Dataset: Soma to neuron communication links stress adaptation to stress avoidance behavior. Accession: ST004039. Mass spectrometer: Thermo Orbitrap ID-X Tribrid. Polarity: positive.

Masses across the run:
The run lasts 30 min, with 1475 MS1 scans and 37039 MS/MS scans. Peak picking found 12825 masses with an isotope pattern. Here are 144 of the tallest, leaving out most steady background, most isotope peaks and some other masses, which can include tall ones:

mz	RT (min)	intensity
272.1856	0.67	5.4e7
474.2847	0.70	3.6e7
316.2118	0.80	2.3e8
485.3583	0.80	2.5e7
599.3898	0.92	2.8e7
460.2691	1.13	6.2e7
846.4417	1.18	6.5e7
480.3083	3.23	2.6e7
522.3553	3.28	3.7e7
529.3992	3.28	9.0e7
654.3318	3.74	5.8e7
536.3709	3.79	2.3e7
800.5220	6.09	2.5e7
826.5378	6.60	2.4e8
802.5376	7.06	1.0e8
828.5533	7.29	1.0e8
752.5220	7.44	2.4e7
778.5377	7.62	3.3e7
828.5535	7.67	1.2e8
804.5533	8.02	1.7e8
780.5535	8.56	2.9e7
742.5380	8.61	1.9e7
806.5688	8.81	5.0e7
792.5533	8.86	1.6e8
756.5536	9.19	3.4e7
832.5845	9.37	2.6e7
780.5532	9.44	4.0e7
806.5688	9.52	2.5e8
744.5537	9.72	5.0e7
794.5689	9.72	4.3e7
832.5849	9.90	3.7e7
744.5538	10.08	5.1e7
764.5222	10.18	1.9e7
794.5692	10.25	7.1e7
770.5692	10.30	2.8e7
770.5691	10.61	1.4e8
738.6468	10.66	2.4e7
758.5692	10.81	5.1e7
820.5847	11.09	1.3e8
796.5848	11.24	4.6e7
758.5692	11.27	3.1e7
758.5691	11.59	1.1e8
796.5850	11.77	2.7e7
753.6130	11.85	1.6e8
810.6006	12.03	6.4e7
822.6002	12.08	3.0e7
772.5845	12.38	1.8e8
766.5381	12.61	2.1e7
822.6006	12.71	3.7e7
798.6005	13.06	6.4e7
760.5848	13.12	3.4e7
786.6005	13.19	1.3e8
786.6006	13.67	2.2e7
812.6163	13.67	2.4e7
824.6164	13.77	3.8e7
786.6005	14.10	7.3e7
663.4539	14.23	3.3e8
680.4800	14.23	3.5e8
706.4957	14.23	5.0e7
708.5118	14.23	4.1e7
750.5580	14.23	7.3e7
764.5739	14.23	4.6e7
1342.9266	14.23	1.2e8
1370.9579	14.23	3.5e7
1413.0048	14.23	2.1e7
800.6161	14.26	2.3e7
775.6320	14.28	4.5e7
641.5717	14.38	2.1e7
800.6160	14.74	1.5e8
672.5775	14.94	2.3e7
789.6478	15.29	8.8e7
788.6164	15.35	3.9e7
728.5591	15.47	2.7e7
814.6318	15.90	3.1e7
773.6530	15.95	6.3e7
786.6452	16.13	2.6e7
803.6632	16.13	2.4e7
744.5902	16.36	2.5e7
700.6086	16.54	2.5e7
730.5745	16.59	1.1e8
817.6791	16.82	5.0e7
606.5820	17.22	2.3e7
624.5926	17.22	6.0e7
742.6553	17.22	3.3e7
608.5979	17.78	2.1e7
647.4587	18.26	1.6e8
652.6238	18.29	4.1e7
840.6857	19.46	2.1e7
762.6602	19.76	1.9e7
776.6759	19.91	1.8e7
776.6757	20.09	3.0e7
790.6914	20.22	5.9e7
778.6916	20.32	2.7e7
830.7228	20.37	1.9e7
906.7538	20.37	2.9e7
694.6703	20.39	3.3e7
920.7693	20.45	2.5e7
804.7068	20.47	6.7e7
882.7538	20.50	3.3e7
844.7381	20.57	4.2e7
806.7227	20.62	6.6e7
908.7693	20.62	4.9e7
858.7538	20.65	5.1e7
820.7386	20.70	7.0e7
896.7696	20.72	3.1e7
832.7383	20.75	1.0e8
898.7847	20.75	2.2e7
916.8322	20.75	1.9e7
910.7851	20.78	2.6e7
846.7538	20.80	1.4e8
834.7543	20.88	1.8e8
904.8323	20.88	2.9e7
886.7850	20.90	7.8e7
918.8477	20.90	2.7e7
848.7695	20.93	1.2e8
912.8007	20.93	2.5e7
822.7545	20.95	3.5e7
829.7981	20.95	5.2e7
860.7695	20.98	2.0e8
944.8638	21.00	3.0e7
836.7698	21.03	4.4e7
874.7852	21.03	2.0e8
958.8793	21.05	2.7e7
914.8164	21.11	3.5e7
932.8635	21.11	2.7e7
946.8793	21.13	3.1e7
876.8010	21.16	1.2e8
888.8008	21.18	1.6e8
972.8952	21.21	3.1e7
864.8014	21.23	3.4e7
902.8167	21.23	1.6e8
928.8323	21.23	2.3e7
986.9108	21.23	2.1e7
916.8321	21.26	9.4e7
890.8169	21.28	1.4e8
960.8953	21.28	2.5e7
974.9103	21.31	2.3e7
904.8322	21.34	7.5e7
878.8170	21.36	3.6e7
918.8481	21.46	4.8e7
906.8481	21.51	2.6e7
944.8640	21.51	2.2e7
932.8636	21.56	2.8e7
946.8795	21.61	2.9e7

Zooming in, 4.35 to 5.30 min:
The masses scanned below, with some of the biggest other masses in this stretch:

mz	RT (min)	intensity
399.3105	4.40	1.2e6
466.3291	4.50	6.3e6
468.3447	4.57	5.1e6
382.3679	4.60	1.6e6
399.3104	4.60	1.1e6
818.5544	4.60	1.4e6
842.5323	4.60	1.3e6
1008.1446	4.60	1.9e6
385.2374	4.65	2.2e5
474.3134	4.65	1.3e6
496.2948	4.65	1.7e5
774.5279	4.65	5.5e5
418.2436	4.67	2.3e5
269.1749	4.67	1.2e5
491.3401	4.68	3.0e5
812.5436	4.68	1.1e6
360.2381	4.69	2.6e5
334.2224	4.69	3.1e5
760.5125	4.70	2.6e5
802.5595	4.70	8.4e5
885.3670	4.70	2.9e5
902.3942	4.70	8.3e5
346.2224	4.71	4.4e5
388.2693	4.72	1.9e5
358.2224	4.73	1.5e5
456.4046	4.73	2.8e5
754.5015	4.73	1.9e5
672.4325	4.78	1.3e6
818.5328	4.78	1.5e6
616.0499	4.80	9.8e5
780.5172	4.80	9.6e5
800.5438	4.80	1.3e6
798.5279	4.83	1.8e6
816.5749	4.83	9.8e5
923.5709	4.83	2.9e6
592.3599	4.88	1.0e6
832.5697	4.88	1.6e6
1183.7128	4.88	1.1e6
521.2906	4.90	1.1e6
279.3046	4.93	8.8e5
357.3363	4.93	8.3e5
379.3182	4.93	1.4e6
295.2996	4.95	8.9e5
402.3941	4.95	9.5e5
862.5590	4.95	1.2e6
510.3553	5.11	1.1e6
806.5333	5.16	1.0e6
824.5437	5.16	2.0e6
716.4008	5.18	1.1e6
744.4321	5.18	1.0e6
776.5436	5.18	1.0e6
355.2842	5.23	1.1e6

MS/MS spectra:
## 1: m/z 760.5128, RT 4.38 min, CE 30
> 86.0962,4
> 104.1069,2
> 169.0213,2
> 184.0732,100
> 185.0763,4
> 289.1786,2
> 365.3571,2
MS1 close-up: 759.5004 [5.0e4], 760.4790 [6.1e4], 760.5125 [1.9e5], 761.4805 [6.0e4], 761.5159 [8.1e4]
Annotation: [M+H]+ of PS 34:2, C40H74NO10P.
Annotated peaks: 184.0732 C5H15NO4P+

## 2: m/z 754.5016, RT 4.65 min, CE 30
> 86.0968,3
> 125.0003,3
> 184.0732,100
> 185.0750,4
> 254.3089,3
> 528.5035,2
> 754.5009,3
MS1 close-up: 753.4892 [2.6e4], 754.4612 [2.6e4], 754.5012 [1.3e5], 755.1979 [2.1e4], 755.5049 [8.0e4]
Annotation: Best ion formula, uncertain: C41H73NO9P+. This ion alone may not settle the call.
Annotated peaks: 754.5009 C41H73NO9P+ precursor; 184.0732 C5H15NO4P+

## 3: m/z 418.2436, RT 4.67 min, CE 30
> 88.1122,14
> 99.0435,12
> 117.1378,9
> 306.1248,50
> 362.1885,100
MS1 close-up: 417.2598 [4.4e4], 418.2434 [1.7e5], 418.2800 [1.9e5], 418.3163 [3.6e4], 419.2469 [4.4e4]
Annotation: Small ions: 99.0435 C5H7O2+, 88.1122 C5H14N+. No formula scored well. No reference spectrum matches. The spectrum may be mixed.

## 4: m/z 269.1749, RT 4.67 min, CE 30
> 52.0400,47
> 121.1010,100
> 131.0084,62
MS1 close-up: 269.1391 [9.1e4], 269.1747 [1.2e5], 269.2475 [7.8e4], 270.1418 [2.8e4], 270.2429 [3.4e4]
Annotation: Best ion formula, uncertain: C15H25O4+. This scan alone may not settle the call. Much of the strong signal is not assigned to this ion. The spectrum may be mixed.

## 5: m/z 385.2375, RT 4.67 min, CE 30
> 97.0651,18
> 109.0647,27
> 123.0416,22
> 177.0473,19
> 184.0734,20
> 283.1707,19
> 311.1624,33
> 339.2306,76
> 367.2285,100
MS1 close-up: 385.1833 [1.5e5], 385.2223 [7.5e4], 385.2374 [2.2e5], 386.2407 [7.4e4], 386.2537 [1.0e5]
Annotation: Ion C24H33O4+, likely [M+H]+ of C24H32O4; structure open. The spectrum may be mixed.

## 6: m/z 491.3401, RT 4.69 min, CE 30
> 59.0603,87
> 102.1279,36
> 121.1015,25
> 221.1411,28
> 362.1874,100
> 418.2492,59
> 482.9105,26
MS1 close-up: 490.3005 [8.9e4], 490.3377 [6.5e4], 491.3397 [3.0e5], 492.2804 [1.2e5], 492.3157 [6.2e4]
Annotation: Best ion formula, uncertain: C28H48N2O3P+. This ion alone may not settle the call.
Annotated peaks: 418.2492 C24H37NO3P+ (loss of C4H11N); 362.1874 C20H29NO3P+; 121.1015 C9H13+; 102.1279 C6H16N+; 59.0603 C2H7N2+

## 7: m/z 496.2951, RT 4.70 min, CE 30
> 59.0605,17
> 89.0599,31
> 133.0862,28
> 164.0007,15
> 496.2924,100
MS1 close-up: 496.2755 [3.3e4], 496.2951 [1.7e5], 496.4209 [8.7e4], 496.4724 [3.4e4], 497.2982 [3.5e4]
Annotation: Elutes with scan 6, and together they fit one molecule, C28H44NO3P, as [M+NH4]+ there and [M+Na]+ here. The ion is then C28H44NNaO3P+.

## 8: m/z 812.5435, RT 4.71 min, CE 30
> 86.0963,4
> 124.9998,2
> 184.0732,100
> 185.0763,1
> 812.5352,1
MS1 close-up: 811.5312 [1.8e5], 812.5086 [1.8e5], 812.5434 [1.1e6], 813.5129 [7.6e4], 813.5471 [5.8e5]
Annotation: Best ion formula, uncertain: C44H79NO10P+. Likely class: Glycerophospholipids.
Annotated peaks: 812.5352 C44H79NO10P+ precursor; 184.0732 C5H15NO4P+

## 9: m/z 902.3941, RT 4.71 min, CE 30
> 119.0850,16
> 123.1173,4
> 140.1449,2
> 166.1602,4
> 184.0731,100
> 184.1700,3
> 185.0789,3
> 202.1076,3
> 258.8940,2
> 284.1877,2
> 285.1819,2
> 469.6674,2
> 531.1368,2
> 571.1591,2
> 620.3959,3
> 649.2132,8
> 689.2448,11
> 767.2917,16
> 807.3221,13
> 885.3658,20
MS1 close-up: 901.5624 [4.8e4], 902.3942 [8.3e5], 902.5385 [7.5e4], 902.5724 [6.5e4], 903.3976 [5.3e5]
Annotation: Neutral losses: NH3 to 885.3658. Small ions: 119.0850 C9H11+. No formula scored well. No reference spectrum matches.

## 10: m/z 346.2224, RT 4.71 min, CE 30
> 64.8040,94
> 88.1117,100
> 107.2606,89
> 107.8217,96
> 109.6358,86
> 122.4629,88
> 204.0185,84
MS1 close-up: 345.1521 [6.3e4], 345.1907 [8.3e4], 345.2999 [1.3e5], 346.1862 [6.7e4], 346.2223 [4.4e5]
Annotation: Best ion formula, uncertain: C17H32NO6+. This scan alone may not settle the call. Much of the strong signal is not assigned to this ion.

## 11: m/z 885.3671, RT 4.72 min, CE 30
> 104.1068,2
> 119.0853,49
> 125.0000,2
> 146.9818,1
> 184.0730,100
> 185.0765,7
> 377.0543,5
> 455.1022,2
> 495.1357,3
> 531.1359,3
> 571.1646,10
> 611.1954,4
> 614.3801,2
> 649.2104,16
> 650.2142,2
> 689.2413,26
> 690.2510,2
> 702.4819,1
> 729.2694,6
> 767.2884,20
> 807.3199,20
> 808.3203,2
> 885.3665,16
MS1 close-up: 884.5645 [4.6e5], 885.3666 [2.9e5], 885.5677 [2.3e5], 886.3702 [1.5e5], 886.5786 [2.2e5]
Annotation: Neutral losses: C6H6 to 807.3199. Small ions: 119.0853 C9H11+. No formula scored well. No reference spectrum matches.

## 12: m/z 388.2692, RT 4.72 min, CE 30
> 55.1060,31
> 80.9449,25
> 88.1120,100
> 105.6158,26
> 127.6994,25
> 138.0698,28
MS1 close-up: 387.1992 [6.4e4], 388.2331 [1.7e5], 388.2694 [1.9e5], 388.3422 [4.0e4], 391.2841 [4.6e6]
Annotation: Best ion formula, uncertain: C20H38NO6+. This ion alone may not settle the call. Much of the strong signal is not assigned to this ion. The spectrum may be mixed.

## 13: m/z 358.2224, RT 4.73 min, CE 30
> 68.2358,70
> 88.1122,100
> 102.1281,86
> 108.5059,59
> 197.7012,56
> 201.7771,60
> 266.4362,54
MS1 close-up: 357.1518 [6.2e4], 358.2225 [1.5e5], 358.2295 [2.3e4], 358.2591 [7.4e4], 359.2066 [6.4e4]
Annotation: Best ion formula, uncertain: C18H32NO6+. This scan alone may not settle the call. Much of the strong signal is not assigned to this ion. The spectrum may be mixed.

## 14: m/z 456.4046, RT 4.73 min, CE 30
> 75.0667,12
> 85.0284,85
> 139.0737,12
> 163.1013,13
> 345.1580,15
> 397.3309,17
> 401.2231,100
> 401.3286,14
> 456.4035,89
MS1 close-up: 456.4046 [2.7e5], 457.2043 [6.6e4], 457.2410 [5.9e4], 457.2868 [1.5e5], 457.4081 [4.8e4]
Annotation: Composition C27H54NO4+; not identified further. This scan alone may not settle the call.

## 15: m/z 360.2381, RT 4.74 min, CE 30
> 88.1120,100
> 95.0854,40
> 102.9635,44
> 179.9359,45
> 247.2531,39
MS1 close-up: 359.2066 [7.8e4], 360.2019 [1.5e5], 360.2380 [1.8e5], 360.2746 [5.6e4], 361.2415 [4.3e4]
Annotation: Best ion formula, uncertain: C18H34NO6+. This scan alone may not settle the call. The spectrum may be mixed.
Annotated peaks: 95.0854 C7H11+; 88.1120 C5H14N+

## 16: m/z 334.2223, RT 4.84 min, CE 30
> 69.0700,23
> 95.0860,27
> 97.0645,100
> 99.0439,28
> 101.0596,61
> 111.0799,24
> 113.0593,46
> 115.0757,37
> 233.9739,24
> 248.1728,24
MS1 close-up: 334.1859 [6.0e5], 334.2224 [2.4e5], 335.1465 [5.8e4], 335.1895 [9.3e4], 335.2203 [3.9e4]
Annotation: Ion C16H32NO6+, likely [M+NH4]+ of C16H28O6; structure open. The spectrum may be mixed.
Annotated peaks: 115.0757 C6H11O2+; 113.0593 C6H9O2+; 111.0799 C7H11O+; 101.0596 C5H9O2+; 99.0439 C5H7O2+; 97.0645 C6H9O+; 95.0860 C7H11+; 69.0700 C5H9+

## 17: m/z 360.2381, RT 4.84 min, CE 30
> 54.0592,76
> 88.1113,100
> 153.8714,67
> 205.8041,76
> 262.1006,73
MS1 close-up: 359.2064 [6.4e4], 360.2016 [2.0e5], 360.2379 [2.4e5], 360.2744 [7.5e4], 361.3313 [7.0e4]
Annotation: Best ion formula, uncertain: C18H34NO6+. This scan alone may not settle the call. Much of the strong signal is not assigned to this ion. The spectrum may be mixed.

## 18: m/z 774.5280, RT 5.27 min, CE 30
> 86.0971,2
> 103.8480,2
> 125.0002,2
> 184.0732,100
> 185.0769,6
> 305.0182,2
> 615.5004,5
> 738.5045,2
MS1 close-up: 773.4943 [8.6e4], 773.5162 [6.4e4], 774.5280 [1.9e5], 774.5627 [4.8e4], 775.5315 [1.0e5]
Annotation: A weak lead: PS 35:2, C41H76NO10P, [M+H]+.
Annotated peaks: 184.0732 C5H15NO4P+

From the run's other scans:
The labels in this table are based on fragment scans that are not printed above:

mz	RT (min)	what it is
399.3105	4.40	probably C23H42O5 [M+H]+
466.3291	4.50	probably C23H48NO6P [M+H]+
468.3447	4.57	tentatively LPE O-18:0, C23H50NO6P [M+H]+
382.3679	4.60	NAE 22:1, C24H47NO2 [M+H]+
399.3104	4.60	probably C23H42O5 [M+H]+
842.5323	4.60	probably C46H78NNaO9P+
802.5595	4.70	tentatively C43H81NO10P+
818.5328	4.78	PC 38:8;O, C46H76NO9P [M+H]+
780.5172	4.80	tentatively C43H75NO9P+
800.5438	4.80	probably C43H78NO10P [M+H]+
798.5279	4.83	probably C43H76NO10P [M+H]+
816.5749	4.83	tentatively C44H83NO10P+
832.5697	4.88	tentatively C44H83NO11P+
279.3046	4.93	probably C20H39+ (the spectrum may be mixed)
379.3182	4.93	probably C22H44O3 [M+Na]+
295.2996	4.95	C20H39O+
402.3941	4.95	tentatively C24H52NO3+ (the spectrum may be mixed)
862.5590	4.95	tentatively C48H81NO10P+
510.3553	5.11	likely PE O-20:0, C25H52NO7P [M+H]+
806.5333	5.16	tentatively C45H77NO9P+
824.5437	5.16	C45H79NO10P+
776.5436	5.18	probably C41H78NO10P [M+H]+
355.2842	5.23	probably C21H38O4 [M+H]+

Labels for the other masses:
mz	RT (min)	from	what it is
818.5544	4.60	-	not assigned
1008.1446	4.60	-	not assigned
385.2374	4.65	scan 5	probably C24H32O4 [M+H]+ (the spectrum may be mixed)
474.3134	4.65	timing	probably [M+H]+ of the molecule that gives 491.3401 (tentatively C28H44NO3P)
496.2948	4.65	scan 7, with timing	probably [M+Na]+ of the molecule that gives 491.3401 (tentatively C28H44NO3P)
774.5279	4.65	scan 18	tentatively PS 35:2, C41H76NO10P [M+H]+
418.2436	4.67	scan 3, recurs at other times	not assigned (perhaps background, or a peak's tail)
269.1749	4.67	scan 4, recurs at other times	tentatively C15H25O4+ (the spectrum may be mixed) (perhaps background, or a peak's tail)
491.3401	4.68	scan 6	tentatively C28H48N2O3P+, which with 474.3134 and 496.2948 fits [M+NH4]+ of C28H44NO3P
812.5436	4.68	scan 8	tentatively C44H79NO10P+
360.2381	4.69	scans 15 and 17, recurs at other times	tentatively C18H34NO6+ (the spectrum may be mixed) (perhaps background, or a peak's tail)
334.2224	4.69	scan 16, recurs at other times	probably C16H28O6 [M+NH4]+ (the spectrum may be mixed) (perhaps background, or a peak's tail)
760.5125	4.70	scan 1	PS 34:2, C40H74NO10P [M+H]+
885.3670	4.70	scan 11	not assigned
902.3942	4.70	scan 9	not assigned
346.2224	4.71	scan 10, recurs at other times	tentatively C17H32NO6+ (the spectrum may be mixed) (perhaps background, or a peak's tail)
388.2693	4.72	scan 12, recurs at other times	tentatively C20H38NO6+ (the spectrum may be mixed) (perhaps background, or a peak's tail)
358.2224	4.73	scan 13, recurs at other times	tentatively C18H32NO6+ (the spectrum may be mixed) (perhaps background, or a peak's tail)
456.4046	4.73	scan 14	probably C27H54NO4+
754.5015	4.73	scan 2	tentatively C41H73NO9P+
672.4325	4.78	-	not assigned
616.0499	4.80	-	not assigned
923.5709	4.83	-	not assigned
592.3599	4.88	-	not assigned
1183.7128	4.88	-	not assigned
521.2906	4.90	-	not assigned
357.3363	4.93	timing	probably [M+H]+ of the molecule that gives 379.3182 (C22H44O3)
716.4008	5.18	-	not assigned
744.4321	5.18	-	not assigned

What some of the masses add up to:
- At 4.68 min, 3 masses probably come from one molecule, C28H44NO3P: 491.3401 [M+NH4]+, 474.3134 [M+H]+ and 496.2948 [M+Na]+.
- At 4.93 min, 2 masses probably come from one molecule, C22H44O3: 379.3182 [M+Na]+ and 357.3363 [M+H]+.